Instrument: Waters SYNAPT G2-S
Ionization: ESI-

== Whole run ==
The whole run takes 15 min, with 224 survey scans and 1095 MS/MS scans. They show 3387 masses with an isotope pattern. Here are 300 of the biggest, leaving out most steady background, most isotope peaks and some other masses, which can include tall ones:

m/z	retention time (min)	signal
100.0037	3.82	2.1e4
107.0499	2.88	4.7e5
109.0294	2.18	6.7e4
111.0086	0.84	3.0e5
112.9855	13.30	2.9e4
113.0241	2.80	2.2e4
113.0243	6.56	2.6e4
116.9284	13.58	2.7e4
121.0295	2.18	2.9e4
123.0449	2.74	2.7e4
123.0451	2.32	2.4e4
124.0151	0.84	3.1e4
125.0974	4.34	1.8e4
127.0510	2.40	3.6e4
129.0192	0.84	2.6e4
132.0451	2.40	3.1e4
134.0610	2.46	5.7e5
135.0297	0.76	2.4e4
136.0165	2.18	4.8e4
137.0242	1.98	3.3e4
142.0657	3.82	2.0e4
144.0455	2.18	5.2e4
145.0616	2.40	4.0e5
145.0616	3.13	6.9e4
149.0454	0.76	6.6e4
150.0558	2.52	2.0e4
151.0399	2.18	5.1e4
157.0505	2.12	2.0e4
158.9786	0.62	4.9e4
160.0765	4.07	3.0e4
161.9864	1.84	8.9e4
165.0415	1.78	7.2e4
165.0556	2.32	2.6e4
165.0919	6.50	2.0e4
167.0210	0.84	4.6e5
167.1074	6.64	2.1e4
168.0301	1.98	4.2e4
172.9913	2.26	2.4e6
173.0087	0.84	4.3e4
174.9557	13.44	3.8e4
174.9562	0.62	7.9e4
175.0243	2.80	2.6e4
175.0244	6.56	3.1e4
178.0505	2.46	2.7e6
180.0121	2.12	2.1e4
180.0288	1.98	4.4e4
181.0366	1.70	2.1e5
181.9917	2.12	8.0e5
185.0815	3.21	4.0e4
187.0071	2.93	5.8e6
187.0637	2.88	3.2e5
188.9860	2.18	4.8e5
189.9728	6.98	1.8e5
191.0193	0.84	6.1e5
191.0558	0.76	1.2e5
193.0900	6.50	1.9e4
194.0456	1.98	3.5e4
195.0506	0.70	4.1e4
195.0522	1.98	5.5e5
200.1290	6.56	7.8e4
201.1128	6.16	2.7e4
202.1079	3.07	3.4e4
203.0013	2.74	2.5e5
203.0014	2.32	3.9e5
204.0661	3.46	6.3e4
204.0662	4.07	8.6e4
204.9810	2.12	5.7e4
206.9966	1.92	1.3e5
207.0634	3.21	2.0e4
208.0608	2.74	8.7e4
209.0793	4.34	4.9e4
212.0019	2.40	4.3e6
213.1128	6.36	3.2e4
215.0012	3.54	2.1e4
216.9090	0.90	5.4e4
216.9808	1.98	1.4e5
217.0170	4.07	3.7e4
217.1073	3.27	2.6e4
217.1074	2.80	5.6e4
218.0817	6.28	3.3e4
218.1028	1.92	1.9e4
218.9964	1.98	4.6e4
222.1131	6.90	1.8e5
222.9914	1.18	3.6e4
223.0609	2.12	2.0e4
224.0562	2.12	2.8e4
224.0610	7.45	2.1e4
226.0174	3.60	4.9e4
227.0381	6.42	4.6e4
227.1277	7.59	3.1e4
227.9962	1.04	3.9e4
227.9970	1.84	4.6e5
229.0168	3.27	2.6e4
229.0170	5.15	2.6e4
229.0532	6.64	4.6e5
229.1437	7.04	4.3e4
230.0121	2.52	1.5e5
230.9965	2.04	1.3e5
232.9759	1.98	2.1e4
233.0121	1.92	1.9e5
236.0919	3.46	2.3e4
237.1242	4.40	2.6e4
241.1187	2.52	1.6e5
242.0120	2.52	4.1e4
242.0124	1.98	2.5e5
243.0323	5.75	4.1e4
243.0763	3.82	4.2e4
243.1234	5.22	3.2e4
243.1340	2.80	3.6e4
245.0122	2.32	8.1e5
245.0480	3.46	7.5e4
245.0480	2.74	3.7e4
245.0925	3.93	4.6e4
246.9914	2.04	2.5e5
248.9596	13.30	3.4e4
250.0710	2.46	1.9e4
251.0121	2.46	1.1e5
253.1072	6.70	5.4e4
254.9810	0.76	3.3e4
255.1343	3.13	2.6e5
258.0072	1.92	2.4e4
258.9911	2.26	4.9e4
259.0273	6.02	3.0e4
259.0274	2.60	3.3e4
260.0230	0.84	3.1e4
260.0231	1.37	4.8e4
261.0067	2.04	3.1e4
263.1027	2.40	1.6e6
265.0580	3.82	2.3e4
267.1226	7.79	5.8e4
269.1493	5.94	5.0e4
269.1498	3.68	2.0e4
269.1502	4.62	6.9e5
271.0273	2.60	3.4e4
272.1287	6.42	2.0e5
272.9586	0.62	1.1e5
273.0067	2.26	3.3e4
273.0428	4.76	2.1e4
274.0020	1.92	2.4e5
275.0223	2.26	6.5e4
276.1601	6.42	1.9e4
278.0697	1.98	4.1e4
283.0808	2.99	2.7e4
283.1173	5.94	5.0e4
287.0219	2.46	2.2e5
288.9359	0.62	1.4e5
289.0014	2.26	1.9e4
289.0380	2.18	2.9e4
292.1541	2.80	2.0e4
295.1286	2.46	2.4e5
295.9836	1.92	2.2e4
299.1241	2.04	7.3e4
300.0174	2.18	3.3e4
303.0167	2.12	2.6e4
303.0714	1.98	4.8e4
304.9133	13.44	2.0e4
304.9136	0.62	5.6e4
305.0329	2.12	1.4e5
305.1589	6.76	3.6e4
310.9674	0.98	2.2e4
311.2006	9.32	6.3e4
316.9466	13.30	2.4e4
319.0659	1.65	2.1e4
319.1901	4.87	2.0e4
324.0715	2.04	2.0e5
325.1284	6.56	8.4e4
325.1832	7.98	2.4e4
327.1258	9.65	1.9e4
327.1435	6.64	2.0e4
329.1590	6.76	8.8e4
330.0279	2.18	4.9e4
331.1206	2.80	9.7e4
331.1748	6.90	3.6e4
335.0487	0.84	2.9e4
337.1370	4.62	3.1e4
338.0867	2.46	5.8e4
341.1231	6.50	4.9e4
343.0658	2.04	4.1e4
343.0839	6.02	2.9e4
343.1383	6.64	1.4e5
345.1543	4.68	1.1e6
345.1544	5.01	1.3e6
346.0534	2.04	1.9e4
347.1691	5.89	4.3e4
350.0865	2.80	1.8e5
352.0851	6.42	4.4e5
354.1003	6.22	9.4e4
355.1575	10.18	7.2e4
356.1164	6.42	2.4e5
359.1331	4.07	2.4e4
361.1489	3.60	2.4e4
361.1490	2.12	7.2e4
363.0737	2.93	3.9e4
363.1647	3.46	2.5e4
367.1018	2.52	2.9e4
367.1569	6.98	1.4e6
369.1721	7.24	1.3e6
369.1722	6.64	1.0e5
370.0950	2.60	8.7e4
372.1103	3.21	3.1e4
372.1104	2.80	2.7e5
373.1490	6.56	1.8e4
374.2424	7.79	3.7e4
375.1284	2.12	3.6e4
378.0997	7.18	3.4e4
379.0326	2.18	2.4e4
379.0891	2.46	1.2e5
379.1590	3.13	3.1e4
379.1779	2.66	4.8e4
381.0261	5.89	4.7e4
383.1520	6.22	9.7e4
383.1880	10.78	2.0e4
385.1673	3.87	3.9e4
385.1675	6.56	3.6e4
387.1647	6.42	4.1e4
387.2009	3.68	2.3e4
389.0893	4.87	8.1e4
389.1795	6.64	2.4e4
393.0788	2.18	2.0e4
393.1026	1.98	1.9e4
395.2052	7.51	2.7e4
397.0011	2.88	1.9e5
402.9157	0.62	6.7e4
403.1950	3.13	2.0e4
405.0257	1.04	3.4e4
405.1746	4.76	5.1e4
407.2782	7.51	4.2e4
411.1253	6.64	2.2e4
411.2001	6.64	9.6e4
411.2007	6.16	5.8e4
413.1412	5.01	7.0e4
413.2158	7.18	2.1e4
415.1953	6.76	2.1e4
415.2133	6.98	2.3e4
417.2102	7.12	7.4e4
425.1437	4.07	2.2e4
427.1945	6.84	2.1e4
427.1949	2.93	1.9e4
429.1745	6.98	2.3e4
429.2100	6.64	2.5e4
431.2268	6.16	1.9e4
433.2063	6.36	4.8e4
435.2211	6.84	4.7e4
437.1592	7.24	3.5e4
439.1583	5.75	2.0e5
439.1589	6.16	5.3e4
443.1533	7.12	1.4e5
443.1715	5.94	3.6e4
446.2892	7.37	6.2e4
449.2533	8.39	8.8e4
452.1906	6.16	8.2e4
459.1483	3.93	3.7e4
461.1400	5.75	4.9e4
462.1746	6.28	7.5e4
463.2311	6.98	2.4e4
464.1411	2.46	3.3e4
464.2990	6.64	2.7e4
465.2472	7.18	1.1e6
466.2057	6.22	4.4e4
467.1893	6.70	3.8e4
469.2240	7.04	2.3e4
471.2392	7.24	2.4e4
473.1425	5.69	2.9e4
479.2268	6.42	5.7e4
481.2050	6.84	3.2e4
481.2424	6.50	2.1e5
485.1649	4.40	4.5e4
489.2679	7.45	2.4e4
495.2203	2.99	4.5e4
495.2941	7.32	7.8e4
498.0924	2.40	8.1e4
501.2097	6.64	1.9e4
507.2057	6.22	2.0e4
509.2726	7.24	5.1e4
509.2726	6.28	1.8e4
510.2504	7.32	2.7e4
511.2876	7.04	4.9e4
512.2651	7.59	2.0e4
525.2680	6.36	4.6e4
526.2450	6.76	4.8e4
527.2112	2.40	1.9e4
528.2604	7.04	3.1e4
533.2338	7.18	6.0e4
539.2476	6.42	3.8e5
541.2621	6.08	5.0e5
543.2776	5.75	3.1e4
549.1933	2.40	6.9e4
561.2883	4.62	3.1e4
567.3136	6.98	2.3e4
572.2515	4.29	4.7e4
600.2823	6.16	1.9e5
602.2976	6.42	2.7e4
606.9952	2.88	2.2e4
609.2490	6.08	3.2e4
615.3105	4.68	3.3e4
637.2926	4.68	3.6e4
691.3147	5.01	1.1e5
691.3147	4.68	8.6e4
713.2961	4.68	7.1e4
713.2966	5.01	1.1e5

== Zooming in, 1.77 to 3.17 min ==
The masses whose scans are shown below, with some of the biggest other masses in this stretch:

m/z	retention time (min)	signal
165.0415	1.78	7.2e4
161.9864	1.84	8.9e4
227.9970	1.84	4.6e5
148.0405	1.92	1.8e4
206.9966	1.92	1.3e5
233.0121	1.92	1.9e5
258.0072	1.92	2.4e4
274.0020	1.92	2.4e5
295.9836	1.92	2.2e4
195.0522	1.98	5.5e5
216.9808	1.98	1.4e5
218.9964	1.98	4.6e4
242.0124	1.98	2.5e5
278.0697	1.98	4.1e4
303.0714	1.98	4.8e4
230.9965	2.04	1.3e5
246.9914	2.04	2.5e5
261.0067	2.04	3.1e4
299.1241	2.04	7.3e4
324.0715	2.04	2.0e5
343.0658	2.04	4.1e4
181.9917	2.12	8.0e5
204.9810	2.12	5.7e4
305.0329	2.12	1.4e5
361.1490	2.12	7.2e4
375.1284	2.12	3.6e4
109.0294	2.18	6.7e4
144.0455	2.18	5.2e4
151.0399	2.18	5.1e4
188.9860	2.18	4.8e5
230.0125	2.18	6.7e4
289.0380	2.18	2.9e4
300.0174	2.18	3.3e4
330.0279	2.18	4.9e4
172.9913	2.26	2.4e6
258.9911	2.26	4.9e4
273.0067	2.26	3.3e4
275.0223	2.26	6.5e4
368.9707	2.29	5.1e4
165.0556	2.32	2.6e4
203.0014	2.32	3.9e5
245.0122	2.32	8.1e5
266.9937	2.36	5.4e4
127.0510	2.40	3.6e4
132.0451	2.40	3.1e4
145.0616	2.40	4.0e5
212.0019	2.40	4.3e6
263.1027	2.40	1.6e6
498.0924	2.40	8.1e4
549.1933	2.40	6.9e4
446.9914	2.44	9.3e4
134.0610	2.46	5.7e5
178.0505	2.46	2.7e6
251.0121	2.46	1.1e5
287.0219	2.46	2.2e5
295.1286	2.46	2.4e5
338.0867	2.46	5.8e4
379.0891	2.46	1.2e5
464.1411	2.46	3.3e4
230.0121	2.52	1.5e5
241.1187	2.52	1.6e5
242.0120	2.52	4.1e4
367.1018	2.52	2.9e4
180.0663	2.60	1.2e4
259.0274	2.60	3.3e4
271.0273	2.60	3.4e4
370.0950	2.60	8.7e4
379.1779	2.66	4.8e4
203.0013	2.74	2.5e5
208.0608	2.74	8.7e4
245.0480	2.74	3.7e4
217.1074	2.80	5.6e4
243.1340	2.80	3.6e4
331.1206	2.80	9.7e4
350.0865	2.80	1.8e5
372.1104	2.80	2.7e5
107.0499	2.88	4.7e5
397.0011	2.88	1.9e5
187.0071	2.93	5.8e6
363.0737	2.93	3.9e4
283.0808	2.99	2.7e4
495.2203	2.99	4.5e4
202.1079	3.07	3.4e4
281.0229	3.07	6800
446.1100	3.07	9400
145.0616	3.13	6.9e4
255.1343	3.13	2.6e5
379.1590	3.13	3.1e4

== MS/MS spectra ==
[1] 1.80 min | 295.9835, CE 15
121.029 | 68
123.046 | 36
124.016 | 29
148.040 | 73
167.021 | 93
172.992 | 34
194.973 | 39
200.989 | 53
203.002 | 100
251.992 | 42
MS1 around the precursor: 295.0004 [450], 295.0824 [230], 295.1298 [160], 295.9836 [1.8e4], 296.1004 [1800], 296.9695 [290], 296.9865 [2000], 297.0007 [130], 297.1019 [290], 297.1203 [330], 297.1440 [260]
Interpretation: Ion C9H7NNaO7S-, likely [M+Na-2H]- of C9H9NO7S; structure open. Another ion of the same compound would help confirm this. Confidence 0.91.
Assigned peaks:
121.029: C7H5O2-
123.046: C7H7O2-
148.040: C8H6NO2-
172.992: C6H5O4S-
194.973: C6H4NaO4S-
203.002: C7H7O5S-

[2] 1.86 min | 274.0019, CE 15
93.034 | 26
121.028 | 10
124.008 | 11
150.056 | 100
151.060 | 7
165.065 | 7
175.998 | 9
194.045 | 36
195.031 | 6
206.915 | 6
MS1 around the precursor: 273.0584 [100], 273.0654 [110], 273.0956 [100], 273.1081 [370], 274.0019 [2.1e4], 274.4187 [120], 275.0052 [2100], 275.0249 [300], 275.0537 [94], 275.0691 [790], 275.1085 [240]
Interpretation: Elutes with scan 1, and the two masses fit one molecule, C9H9NO7S, as [M+Na-2H]- there and [M-H]- here. So this ion is probably C9H8NO7S-.
Assigned peaks:
93.034: C6H5O-
150.056: C8H8NO2-
194.045: C9H8NO4-
195.031: C9H7O5-

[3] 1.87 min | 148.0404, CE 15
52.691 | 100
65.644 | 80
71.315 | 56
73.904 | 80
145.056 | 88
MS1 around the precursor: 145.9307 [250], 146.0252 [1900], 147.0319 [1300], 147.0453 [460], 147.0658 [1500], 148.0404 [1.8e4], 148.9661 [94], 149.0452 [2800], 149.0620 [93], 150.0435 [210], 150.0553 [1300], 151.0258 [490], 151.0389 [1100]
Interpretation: Comes out with scan 1, which has this ion among its fragments, so it may be a piece formed before the scan. From this scan alone: The ion is C8H6NO2-. This scan alone may not settle the call. Some main peaks are unassigned, so the spectrum may be mixed.

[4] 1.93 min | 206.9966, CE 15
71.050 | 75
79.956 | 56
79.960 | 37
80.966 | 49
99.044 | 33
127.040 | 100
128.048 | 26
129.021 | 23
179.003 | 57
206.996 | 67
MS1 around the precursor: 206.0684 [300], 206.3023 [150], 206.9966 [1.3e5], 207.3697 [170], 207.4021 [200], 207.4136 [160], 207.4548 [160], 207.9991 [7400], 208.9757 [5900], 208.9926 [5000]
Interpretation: The ion is C6H7O6S-. Confidence 0.94.
Chance of each structure for C6H8O6S [M-H]-:
furaneol sulfate, CC1=C(OS(=O)(=O)O)C(=O)C(C)O1, p=8%
4.5-Dimethyl-3-hydroxy-2,5-dihydrofuran-2-one sulfate, CC1=C(OS(=O)(=O)O)C(=O)OC1C, p=6%
none of these, p=86%
Assigned peaks:
71.050: C4H7O-
80.966: HO3S-
99.044: C5H7O2-
127.040: C6H7O3-
179.003: C5H7O5S-
206.996: C6H7O6S- (precursor)

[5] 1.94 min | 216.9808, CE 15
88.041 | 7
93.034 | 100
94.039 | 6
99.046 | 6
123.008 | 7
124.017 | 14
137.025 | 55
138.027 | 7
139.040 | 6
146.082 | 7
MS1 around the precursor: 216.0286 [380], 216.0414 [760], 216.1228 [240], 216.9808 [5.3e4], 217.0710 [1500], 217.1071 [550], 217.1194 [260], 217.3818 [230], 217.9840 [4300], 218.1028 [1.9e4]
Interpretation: Best ion formula, uncertain: C7H5O6S-. Confidence 0.80.
Chance of each structure for C7H6O6S [M-H]-:
4-Hydroxybenzoic acid sulfate, O=C(O)c1ccc(OS(=O)(=O)O)cc1, p=11%
3-Hydroxybenzoic acid sulfate, O=C(O)c1cccc(OS(=O)(=O)O)c1, p=10%
none of these, p=79%
Assigned peaks:
93.034: C6H5O-
137.025: C7H5O3-

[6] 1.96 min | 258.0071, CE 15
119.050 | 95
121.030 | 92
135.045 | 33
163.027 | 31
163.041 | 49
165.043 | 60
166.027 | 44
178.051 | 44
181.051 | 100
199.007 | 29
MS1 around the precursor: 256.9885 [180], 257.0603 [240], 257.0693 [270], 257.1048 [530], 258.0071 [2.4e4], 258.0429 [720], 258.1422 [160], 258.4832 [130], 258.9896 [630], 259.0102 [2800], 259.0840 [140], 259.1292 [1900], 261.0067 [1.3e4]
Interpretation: Ion C9H8NO6S-, likely [M-H]- of C9H9NO6S; structure open. This scan alone may not settle the call. Confidence 0.92.
Assigned peaks:
119.050: C8H7O-
121.030: C7H5O2-
135.045: C8H7O2-
163.041: C9H7O3-
178.051: C9H8NO3-
199.007: C8H7O4S-

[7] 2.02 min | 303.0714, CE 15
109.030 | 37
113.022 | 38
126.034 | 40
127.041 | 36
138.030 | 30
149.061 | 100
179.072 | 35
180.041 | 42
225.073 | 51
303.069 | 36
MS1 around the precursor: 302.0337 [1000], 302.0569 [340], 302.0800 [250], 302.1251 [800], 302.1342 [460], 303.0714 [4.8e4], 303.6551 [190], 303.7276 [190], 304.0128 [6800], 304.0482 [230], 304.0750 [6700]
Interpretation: Best ion formula, uncertain: C12H15O9-. This scan alone may not settle the call. Confidence 0.75.
Assigned peaks:
109.030: C6H5O2-
127.041: C6H7O3-
149.061: C9H9O2-
179.072: C10H11O3-
303.069: C12H15O9- (precursor)

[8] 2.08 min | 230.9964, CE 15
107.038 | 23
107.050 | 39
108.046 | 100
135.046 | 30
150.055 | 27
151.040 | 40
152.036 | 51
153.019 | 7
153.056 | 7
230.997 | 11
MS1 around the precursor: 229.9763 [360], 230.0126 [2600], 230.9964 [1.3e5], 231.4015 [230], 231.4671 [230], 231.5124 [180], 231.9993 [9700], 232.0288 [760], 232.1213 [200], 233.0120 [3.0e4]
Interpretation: Ion C8H7O6S-, likely [M-H]- of C8H8O6S; structure open. Some main peaks are unassigned, so the spectrum may be mixed.

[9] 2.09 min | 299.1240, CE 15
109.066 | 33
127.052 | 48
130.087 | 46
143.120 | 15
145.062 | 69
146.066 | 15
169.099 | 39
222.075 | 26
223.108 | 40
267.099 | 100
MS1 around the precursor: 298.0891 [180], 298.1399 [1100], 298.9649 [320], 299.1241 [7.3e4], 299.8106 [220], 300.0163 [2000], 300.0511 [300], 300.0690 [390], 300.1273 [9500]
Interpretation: Ion C13H19N2O6-, likely [M-H]- of C13H20N2O6; structure open. Confidence 0.91. Likely class: Carboxylic acids and derivatives.
Assigned peaks:
109.066: C7H9O-
127.052: C5H7N2O2-
130.087: C6H12NO2-
143.120: C7H15N2O-
145.062: C5H9N2O3-
169.099: C8H13N2O2-
223.108: C11H15N2O3-
267.099: C12H15N2O5-

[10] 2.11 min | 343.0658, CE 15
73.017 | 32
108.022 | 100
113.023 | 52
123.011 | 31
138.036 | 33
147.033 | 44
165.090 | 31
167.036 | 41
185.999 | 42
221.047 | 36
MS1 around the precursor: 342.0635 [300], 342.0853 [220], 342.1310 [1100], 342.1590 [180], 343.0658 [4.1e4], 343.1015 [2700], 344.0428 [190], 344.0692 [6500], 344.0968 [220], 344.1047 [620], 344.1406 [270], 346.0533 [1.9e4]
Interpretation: The ion is C14H15O10-. This scan alone may not settle the call. Some main peaks are unassigned, so the spectrum may be mixed.

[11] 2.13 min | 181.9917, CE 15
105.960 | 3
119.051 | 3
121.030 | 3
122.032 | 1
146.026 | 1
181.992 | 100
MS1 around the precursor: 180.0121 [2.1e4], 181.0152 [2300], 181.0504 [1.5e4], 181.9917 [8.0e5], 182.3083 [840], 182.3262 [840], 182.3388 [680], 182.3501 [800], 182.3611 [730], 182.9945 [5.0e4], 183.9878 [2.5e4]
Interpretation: The ion is C7H4NO3S-.

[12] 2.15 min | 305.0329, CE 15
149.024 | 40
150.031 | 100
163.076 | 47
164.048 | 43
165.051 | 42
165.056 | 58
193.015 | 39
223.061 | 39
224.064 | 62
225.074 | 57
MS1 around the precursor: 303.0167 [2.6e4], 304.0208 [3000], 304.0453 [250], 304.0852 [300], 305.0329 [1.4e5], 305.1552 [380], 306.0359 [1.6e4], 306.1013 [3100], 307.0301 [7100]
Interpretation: Best ion formula, uncertain: C11H13O8S-. Another ion of the same compound would help confirm this.

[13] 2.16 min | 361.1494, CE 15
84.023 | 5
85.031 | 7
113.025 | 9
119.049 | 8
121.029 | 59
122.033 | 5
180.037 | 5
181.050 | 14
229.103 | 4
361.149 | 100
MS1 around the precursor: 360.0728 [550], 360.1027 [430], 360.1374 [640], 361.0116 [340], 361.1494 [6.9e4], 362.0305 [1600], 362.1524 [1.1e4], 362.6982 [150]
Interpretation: Best ion formula, uncertain: C16H25O9-. This scan alone may not settle the call. Confidence 0.82.
Assigned peaks:
113.025: C5H5O3-
121.029: C7H5O2-
181.050: C9H9O4-
361.149: C16H25O9- (precursor)

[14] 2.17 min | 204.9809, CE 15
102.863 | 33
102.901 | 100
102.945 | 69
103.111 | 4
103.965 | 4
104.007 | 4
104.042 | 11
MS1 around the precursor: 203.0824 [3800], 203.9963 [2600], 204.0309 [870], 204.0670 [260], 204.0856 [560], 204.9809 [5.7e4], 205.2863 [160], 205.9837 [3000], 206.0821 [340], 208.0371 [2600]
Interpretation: The ion is C6H5O6S-. This scan alone may not settle the call. Some main peaks are unassigned, so the spectrum may be mixed.

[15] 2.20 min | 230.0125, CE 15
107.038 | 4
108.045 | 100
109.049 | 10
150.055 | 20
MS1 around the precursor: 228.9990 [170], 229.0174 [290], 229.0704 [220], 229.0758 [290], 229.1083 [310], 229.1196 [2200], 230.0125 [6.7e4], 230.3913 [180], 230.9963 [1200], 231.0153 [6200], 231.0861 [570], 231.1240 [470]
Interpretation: [M-H]- of C8H9NO5S, probably 2-Hydroxyacetanilide sulfate, CC(=O)Nc1ccccc1OS(=O)(=O)O. Confidence 0.77. Likely class: Organic sulfuric acids and derivatives.
Chance of each structure for C8H9NO5S [M-H]-:
2-Hydroxyacetanilide sulfate, CC(=O)Nc1ccccc1OS(=O)(=O)O, p=77%
none of these, p=23%
Assigned peaks:
108.045: C6H6NO-
150.055: C8H8NO2- (*Oc1ccccc1NC(C)=O)

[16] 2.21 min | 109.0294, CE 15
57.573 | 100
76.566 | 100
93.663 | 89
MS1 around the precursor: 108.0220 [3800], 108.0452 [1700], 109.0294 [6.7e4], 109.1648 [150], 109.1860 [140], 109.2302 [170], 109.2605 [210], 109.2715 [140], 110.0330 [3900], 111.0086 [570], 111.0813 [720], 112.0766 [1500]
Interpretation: The ion is C6H5O2-. This scan alone may not settle the call. Some main peaks are unassigned, so the spectrum may be mixed.

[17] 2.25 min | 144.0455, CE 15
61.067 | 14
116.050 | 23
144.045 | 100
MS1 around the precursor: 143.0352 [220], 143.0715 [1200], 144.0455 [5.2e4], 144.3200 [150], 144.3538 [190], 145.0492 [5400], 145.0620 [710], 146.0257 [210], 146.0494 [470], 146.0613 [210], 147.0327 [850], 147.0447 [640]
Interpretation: Best ion formula, uncertain: C9H6NO-. This scan alone may not settle the call. Confidence 0.73.
Chance of each structure for C9H7NO [M-H]-:
Indole-3-carboxaldehyde, O=Cc1c[nH]c2ccccc12, p=22%
1-isocyanatoethenylbenzene, C=C(N=C=O)c1ccccc1, p=3%
3-Acetylbenzonitrile, CC(=O)c1cccc(C#N)c1, p=3%
none of these, p=72%
Assigned peaks:
116.050: C8H6N-
144.045: C9H6NO- (precursor)

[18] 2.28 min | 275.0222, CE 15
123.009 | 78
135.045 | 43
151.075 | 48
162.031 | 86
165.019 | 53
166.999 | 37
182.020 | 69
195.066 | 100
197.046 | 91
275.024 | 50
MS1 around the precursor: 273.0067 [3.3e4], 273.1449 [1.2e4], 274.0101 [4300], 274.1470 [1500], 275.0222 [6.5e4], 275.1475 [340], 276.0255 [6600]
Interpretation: Ion C10H11O7S-, likely [M-H]- of C10H12O7S; structure open. Confidence 0.76.
Assigned peaks:
135.045: C8H7O2-
151.075: C9H11O2-
165.019: C8H5O4-
195.066: C10H11O4-
197.046: C9H9O5-
275.024: C10H11O7S- (precursor)

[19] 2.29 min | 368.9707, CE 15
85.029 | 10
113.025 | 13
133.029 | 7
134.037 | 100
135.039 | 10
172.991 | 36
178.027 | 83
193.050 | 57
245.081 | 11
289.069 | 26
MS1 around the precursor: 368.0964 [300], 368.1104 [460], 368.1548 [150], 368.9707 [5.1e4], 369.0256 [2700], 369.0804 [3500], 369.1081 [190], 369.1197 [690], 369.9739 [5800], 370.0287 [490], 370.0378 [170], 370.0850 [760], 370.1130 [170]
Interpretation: No annotation.

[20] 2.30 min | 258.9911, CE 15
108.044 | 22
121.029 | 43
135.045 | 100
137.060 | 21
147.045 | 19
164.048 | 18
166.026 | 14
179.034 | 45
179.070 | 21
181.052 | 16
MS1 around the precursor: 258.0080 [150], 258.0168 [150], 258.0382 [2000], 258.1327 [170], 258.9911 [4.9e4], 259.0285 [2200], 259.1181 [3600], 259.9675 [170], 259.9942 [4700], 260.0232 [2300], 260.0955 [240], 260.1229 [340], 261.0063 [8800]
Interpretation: Best ion formula, uncertain: C9H7O7S-. Confidence 0.82.
Assigned peaks:
121.029: C7H5O2-
135.045: C8H7O2-
179.034: C9H7O4-

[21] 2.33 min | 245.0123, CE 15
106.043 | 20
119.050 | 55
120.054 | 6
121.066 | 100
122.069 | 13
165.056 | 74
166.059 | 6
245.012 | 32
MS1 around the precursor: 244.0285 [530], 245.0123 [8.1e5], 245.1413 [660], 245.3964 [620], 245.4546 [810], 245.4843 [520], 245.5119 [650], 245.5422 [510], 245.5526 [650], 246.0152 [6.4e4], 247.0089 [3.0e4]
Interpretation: [M-H]- of C9H10O6S, probably 3-(3-Hydroxyphenyl)propionic acid sulfate, O=C(O)CCc1cccc(OS(=O)(=O)O)c1. Confidence 0.82. Likely class: Phenylpropanoic acids.
Chance of each structure for C9H10O6S [M-H]-:
3-(3-Hydroxyphenyl)propionic acid sulfate, O=C(O)CCc1cccc(OS(=O)(=O)O)c1, p=82%
none of these, p=18%
Assigned peaks:
119.050: C8H7O-
121.066: C8H9O-
165.056: C9H9O3- (*Oc1cccc(CCC(=O)O)c1)
245.012: C9H9O6S- (precursor)

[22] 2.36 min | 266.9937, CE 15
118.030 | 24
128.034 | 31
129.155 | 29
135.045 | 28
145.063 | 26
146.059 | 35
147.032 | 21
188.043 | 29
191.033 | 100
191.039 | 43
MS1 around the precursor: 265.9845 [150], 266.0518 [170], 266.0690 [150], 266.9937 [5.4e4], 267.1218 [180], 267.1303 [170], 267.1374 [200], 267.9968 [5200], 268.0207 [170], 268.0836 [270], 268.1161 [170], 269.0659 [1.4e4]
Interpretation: Best ion formula, uncertain: C9H8NaO6S-. Another ion of the same compound would help confirm this. Some main peaks are unassigned, so the spectrum may be mixed.

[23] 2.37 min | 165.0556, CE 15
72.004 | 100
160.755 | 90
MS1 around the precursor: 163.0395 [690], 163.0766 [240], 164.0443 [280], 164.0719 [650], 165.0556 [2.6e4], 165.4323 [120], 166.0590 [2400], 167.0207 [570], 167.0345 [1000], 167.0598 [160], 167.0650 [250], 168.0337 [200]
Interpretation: Elutes with scan 21, whose fragments include this mass, so it may be a piece formed before the scan. Going by this scan only: Best ion formula, uncertain: C9H9O3-. May be an in-source fragment. Some main peaks are unassigned, so the spectrum may be mixed.

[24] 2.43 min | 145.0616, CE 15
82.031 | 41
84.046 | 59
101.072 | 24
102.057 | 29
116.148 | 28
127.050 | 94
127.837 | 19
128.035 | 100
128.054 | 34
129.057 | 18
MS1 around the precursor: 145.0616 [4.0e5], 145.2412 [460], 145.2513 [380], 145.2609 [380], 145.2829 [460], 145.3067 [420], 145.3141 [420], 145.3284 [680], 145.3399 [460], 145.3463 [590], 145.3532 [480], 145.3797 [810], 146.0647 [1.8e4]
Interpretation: Ion C5H9N2O3-, likely [M-H]- of C5H10N2O3; structure open. Confidence 0.94.
Chance of each structure for C5H10N2O3 [M-H]-:
Glutamine, NC(=O)CCC(N)C(=O)O, p=16%
N(4)-methyl-asparagine, CNC(=O)CC(N)C(=O)O, p=4%
none of these, p=80%
Assigned peaks:
82.031: C4H4NO-
84.046: C4H6NO-
101.072: C4H9N2O-
102.057: C4H8NO2-
127.050: C5H7N2O2-
128.035: C5H6NO3-

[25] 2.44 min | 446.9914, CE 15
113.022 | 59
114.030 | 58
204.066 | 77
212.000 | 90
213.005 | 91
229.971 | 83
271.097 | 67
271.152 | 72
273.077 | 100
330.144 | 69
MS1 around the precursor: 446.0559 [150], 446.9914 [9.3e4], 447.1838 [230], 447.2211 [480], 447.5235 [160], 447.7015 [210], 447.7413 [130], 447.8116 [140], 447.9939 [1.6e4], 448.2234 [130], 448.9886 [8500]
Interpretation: Unassigned.

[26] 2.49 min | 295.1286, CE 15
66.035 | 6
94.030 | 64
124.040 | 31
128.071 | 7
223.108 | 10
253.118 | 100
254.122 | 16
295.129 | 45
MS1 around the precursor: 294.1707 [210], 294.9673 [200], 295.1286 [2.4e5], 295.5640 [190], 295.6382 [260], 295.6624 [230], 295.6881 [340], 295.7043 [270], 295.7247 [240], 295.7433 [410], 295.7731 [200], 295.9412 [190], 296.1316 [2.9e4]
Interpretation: Ion C14H19N2O5-, likely [M-H]- of C14H20N2O5; structure open. Confidence 0.99.
Chance of each structure for C14H20N2O5 [M-H]-:
CC(=O)NC(CCCCn1c(C=O)ccc1CO)C(=O)O (in silico), p=19%
none of these, p=81%
Assigned peaks:
66.035: C4H4N-
94.030: C5H4NO-
124.040: C6H6NO2-
128.071: C6H10NO2-
223.108: C11H15N2O3-
253.118: C12H17N2O4-
295.129: C14H19N2O5- (precursor)

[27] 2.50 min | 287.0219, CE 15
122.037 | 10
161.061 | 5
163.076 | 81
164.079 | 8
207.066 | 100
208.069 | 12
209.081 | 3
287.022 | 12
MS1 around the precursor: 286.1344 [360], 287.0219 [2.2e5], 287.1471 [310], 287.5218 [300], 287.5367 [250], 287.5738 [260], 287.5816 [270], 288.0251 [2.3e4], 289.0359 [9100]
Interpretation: Ion C11H11O7S-, likely [M-H]- of C11H12O7S; structure open. Confidence 0.84.
Chance of each structure for C11H12O7S [M-H]-:
O=C1CCC(Cc2ccc(O)c(OS(=O)(=O)O)c2)O1, p=6%
O=C1CCC(Cc2ccc(OS(=O)(=O)O)c(O)c2)O1, p=5%
none of these, p=89%
Assigned peaks:
161.061: C10H9O2-
163.076: C10H11O2-
207.066: C11H11O4-
287.022: C11H11O7S- (precursor)

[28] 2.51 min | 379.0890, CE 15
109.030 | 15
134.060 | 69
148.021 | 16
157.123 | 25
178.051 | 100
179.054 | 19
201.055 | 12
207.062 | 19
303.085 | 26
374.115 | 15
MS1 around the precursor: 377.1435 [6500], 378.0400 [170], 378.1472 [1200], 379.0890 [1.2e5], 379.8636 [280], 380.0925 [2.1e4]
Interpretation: Ion C18H14F3N2O4-, likely [M-H]- of C18H15F3N2O4; structure open. Confidence 0.92. Likely class: Benzene and substituted derivatives. This scan alone may not settle the call.
Assigned peaks:
134.060: C8H8NO-
178.051: C9H8NO3-

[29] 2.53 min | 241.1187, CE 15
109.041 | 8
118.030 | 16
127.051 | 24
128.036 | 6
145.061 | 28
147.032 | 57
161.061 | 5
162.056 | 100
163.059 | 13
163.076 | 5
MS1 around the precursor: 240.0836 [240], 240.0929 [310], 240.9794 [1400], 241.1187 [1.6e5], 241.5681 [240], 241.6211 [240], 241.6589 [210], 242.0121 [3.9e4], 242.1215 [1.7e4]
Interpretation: Ion C11H17N2O4-, likely [M-H]- of C11H18N2O4; structure open. Confidence 0.93. Likely class: Carboxylic acids and derivatives. This scan alone may not settle the call.
Chance of each structure for C11H18N2O4 [M-H]-:
CCC=CCC(=O)NC(CCC(N)=O)C(=O)O (in silico), p=11%
none of these, p=89%
Assigned peaks:
109.041: C5H5N2O-
118.030: C7H4NO-
127.051: C5H7N2O2-
128.036: C5H6NO3-
145.061: C5H9N2O3-
161.061: C10H9O2-
162.056: C9H8NO2-
163.076: C10H11O2-

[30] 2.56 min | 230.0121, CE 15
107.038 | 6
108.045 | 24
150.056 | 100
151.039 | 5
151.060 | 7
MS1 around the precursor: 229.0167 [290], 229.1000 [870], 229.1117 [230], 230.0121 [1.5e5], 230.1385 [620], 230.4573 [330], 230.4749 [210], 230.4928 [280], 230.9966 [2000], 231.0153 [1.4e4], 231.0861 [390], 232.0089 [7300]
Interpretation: Ion C8H8NO5S-, likely [M-H]- of C8H9NO5S; structure open. This scan alone may not settle the call. Confidence 0.92.
Chance of each structure for C8H9NO5S [M-H]-:
Paracetamol sulfate, CC(=O)Nc1ccc(OS(=O)(=O)O)cc1, p=29%
2-Hydroxyacetanilide sulfate, CC(=O)Nc1ccccc1OS(=O)(=O)O, p=3%
none of these, p=68%
Assigned peaks:
108.045: C6H6NO-
150.056: C8H8NO2-
151.039: C8H7O3-

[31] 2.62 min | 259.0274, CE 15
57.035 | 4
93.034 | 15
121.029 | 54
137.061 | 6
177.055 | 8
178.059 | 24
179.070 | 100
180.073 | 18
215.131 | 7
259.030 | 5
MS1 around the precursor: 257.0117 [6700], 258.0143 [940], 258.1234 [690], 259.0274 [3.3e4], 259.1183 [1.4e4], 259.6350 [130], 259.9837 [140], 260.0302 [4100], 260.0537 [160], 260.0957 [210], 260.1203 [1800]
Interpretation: Ion C10H11O6S-, likely [M-H]- of C10H12O6S; structure open. Confidence 0.96. Likely class: Organic sulfuric acids and derivatives.
Chance of each structure for C10H12O6S [M-H]-:
CC(=O)CCc1ccc(OS(=O)(=O)O)c(O)c1 (in silico), p=6%
CC(=O)CCc1ccc(O)c(OS(=O)(=O)O)c1 (in silico), p=5%
none of these, p=89%
Assigned peaks:
93.034: C6H5O-
121.029: C7H5O2-
137.061: C8H9O2-
177.055: C10H9O3-
179.070: C10H11O3-
259.030: C10H11O6S- (precursor)

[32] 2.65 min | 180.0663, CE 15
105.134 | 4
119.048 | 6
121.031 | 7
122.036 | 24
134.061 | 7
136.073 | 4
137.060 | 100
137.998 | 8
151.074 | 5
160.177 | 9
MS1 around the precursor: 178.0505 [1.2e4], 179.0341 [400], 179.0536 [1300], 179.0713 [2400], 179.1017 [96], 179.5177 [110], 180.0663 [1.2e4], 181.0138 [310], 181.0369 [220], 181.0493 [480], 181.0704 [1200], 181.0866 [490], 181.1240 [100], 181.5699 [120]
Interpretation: The ion is C9H10NO3-. Confidence 1.00.
Assigned peaks:
121.031: C7H5O2-
134.061: C8H8NO-
137.060: C8H9O2-

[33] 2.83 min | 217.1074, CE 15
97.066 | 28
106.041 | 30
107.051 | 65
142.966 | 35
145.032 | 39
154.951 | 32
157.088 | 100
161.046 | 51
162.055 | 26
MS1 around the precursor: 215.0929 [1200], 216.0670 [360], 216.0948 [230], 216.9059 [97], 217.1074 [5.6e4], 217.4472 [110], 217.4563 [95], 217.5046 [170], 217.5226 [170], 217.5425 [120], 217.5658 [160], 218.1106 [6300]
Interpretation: The ion is C10H17O5-. Confidence 0.99.
Assigned peaks:
97.066: C6H9O-
107.051: C7H7O-
157.088: C8H13O3-
161.046: C6H9O5-

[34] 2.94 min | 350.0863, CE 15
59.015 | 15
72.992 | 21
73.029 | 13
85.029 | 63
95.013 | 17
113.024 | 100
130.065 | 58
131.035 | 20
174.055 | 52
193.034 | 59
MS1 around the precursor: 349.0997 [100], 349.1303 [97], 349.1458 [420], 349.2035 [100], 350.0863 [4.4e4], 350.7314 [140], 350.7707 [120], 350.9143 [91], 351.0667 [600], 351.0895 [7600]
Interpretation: Ion C16H16NO8-, likely [M-H]- of C16H17NO8; structure open. Confidence 0.91.
Chance of each structure for C16H17NO8 [M-H]-:
Indolylacetylglucuronide, O=C(Cc1c[nH]c2ccccc12)OC1OC(C(=O)O)C(O)C(O)C1O, p=13%
none of these, p=87%
Assigned peaks:
59.015: C2H3O2-
72.992: C2HO3-
73.029: C3H5O2-
85.029: C4H5O2-
95.013: C5H3O2-
113.024: C5H5O3-
131.035: C5H7O4-
174.055: C10H8NO2-
193.034: C6H9O7-

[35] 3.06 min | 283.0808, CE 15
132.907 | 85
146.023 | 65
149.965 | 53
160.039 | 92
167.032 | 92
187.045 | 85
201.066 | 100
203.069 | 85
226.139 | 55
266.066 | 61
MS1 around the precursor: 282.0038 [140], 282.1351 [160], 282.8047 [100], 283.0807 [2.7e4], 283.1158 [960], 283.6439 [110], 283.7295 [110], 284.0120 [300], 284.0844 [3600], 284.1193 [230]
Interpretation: The ion is C13H15O7-. This scan alone may not settle the call. Some main peaks are unassigned, so the spectrum may be mixed.

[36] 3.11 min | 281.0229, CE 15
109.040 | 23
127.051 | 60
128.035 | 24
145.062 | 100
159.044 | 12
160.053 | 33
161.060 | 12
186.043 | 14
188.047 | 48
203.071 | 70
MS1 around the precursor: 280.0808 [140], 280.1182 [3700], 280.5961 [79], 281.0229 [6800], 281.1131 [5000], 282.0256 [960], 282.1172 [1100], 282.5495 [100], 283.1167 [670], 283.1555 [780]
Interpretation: Unassigned.

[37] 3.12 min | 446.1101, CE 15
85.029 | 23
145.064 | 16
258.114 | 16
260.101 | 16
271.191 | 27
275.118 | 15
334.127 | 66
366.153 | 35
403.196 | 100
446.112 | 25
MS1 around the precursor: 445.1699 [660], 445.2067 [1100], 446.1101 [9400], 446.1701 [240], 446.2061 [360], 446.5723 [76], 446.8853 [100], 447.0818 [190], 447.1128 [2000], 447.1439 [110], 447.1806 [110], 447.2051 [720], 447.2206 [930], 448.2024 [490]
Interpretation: Neutral losses: SO3 to 366.153.

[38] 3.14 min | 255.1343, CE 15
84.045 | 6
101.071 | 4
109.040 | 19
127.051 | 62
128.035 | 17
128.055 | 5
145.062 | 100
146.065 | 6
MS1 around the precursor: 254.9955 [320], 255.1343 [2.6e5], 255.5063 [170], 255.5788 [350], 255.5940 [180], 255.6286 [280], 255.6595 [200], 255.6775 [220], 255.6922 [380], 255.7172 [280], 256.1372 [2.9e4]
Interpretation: Ion C12H19N2O4-, likely [M-H]- of C12H20N2O4; structure open. Confidence 0.98.
Chance of each structure for C12H20N2O4 [M-H]-:
5-amino-2-(hept-3-enoylamino)-5-oxopentanoic acid, CCCC=CCC(=O)NC(CCC(N)=O)C(=O)O (in silico), p=14%
N(2)-[(2E)-3-methylhex-2-enoyl]-glutamine, CCCC(C)=CC(=O)NC(CCC(N)=O)C(=O)O, p=11%
none of these, p=75%
Assigned peaks:
84.045: C4H6NO-
109.040: C5H5N2O-
127.051: C5H7N2O2-
128.035: C5H6NO3-
145.062: C5H9N2O3-

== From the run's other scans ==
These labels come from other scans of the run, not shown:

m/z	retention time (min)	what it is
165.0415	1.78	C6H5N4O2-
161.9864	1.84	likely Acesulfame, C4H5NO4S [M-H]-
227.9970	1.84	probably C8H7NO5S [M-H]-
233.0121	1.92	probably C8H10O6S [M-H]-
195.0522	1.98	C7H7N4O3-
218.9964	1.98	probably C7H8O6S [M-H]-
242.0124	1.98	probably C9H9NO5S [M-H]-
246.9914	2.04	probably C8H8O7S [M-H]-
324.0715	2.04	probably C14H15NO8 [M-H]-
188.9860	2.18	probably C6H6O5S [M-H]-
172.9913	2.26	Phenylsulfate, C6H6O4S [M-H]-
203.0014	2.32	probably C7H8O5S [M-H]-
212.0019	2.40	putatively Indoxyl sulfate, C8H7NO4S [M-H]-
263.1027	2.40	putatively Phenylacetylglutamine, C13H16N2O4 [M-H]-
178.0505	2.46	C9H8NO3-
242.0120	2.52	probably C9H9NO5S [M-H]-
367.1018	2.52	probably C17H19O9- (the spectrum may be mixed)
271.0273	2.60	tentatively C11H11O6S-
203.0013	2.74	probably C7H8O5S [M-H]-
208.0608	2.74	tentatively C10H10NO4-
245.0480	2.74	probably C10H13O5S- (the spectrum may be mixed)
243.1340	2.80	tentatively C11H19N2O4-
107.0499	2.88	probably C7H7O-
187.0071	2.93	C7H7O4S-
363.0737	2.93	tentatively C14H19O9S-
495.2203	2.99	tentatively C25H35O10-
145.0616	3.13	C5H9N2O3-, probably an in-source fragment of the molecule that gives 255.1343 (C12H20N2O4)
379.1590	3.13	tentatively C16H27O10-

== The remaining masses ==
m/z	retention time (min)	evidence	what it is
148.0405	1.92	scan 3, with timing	C8H6NO2-, probably an in-source fragment of the molecule that gives 295.9836 (C9H9NO7S)
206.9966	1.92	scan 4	C6H7O6S-
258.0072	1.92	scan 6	probably C9H9NO6S [M-H]-
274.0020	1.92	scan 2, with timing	probably [M-H]- of the molecule that gives 295.9836 (C9H9NO7S)
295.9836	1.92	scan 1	probably C9H9NO7S [M+Na-2H]-
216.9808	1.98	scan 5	tentatively C7H5O6S-
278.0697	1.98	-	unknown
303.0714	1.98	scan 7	tentatively C12H15O9-
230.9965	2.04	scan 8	probably C8H8O6S [M-H]- (the spectrum may be mixed)
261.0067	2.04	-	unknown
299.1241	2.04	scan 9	probably C13H20N2O6 [M-H]-
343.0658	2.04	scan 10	probably C14H15O10- (the spectrum may be mixed)
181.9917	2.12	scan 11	probably C7H4NO3S-
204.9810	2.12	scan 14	probably C6H5O6S- (the spectrum may be mixed)
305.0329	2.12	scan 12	tentatively C11H13O8S-
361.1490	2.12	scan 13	tentatively C16H25O9-
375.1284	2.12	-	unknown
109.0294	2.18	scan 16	probably C6H5O2- (the spectrum may be mixed)
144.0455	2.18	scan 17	tentatively C9H6NO-
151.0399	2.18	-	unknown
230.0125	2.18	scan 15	likely 2-Hydroxyacetanilide sulfate, C8H9NO5S [M-H]-
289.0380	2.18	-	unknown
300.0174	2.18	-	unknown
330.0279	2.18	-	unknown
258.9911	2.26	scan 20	tentatively C9H7O7S-
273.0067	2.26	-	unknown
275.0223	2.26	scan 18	probably C10H12O7S [M-H]-
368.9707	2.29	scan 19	unknown
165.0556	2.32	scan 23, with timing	C9H9O3-, probably an in-source fragment of the molecule that gives 245.0122 (likely 3-(3-Hydroxyphenyl)propionic acid sulfate)
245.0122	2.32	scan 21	likely 3-(3-Hydroxyphenyl)propionic acid sulfate, C9H10O6S [M-H]-
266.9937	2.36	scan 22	tentatively C9H8NaO6S- (the spectrum may be mixed)
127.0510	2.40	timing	probably [M-H-H2O]- of the molecule that gives 145.0616 (C5H10N2O3)
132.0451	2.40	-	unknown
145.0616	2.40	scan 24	probably C5H10N2O3 [M-H]-
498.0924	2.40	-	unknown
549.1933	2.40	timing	probably [2M+Na-2H]- of the molecule that gives 263.1027 (putatively Phenylacetylglutamine)
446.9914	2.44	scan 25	unknown
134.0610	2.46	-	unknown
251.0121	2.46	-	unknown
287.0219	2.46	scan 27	probably C11H12O7S [M-H]-
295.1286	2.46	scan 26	probably C14H20N2O5 [M-H]-
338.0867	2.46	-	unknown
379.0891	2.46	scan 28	probably C18H15F3N2O4 [M-H]-
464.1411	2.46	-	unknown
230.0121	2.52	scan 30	probably C8H9NO5S [M-H]-
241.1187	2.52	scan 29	probably C11H18N2O4 [M-H]-
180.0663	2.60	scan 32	C9H10NO3-
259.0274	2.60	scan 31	probably C10H12O6S [M-H]-
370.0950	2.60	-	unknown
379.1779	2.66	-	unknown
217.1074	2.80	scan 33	C10H17O5-
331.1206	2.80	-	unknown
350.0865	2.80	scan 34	probably C16H17NO8 [M-H]-
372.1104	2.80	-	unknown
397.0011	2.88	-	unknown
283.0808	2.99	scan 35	probably C13H15O7- (the spectrum may be mixed)
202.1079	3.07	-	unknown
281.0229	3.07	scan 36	unknown
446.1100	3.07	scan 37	unknown
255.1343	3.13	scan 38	probably C12H20N2O4 [M-H]-

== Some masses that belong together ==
- At 1.92 min, 3 masses probably come from one molecule, C9H9NO7S: 295.9836 [M+Na-2H]-, 274.0020 [M-H]- and 148.0405 fragment.
- At 2.32 min, 2 masses probably come from one molecule, likely 3-(3-Hydroxyphenyl)propionic acid sulfate (C9H10O6S): 245.0122 [M-H]- and 165.0556 fragment.
- At 2.40 min, 2 masses probably come from one molecule, putatively Phenylacetylglutamine (C13H16N2O4): 263.1027 [M-H]- and 549.1933 [2M+Na-2H]-.
- At 2.40 min, 2 masses probably come from one molecule, C5H10N2O3: 145.0616 [M-H]- and 127.0510 [M-H-H2O]-.
- At 3.13 min, 2 masses probably come from one molecule, C12H20N2O4: 255.1343 [M-H]- and 145.0616 fragment.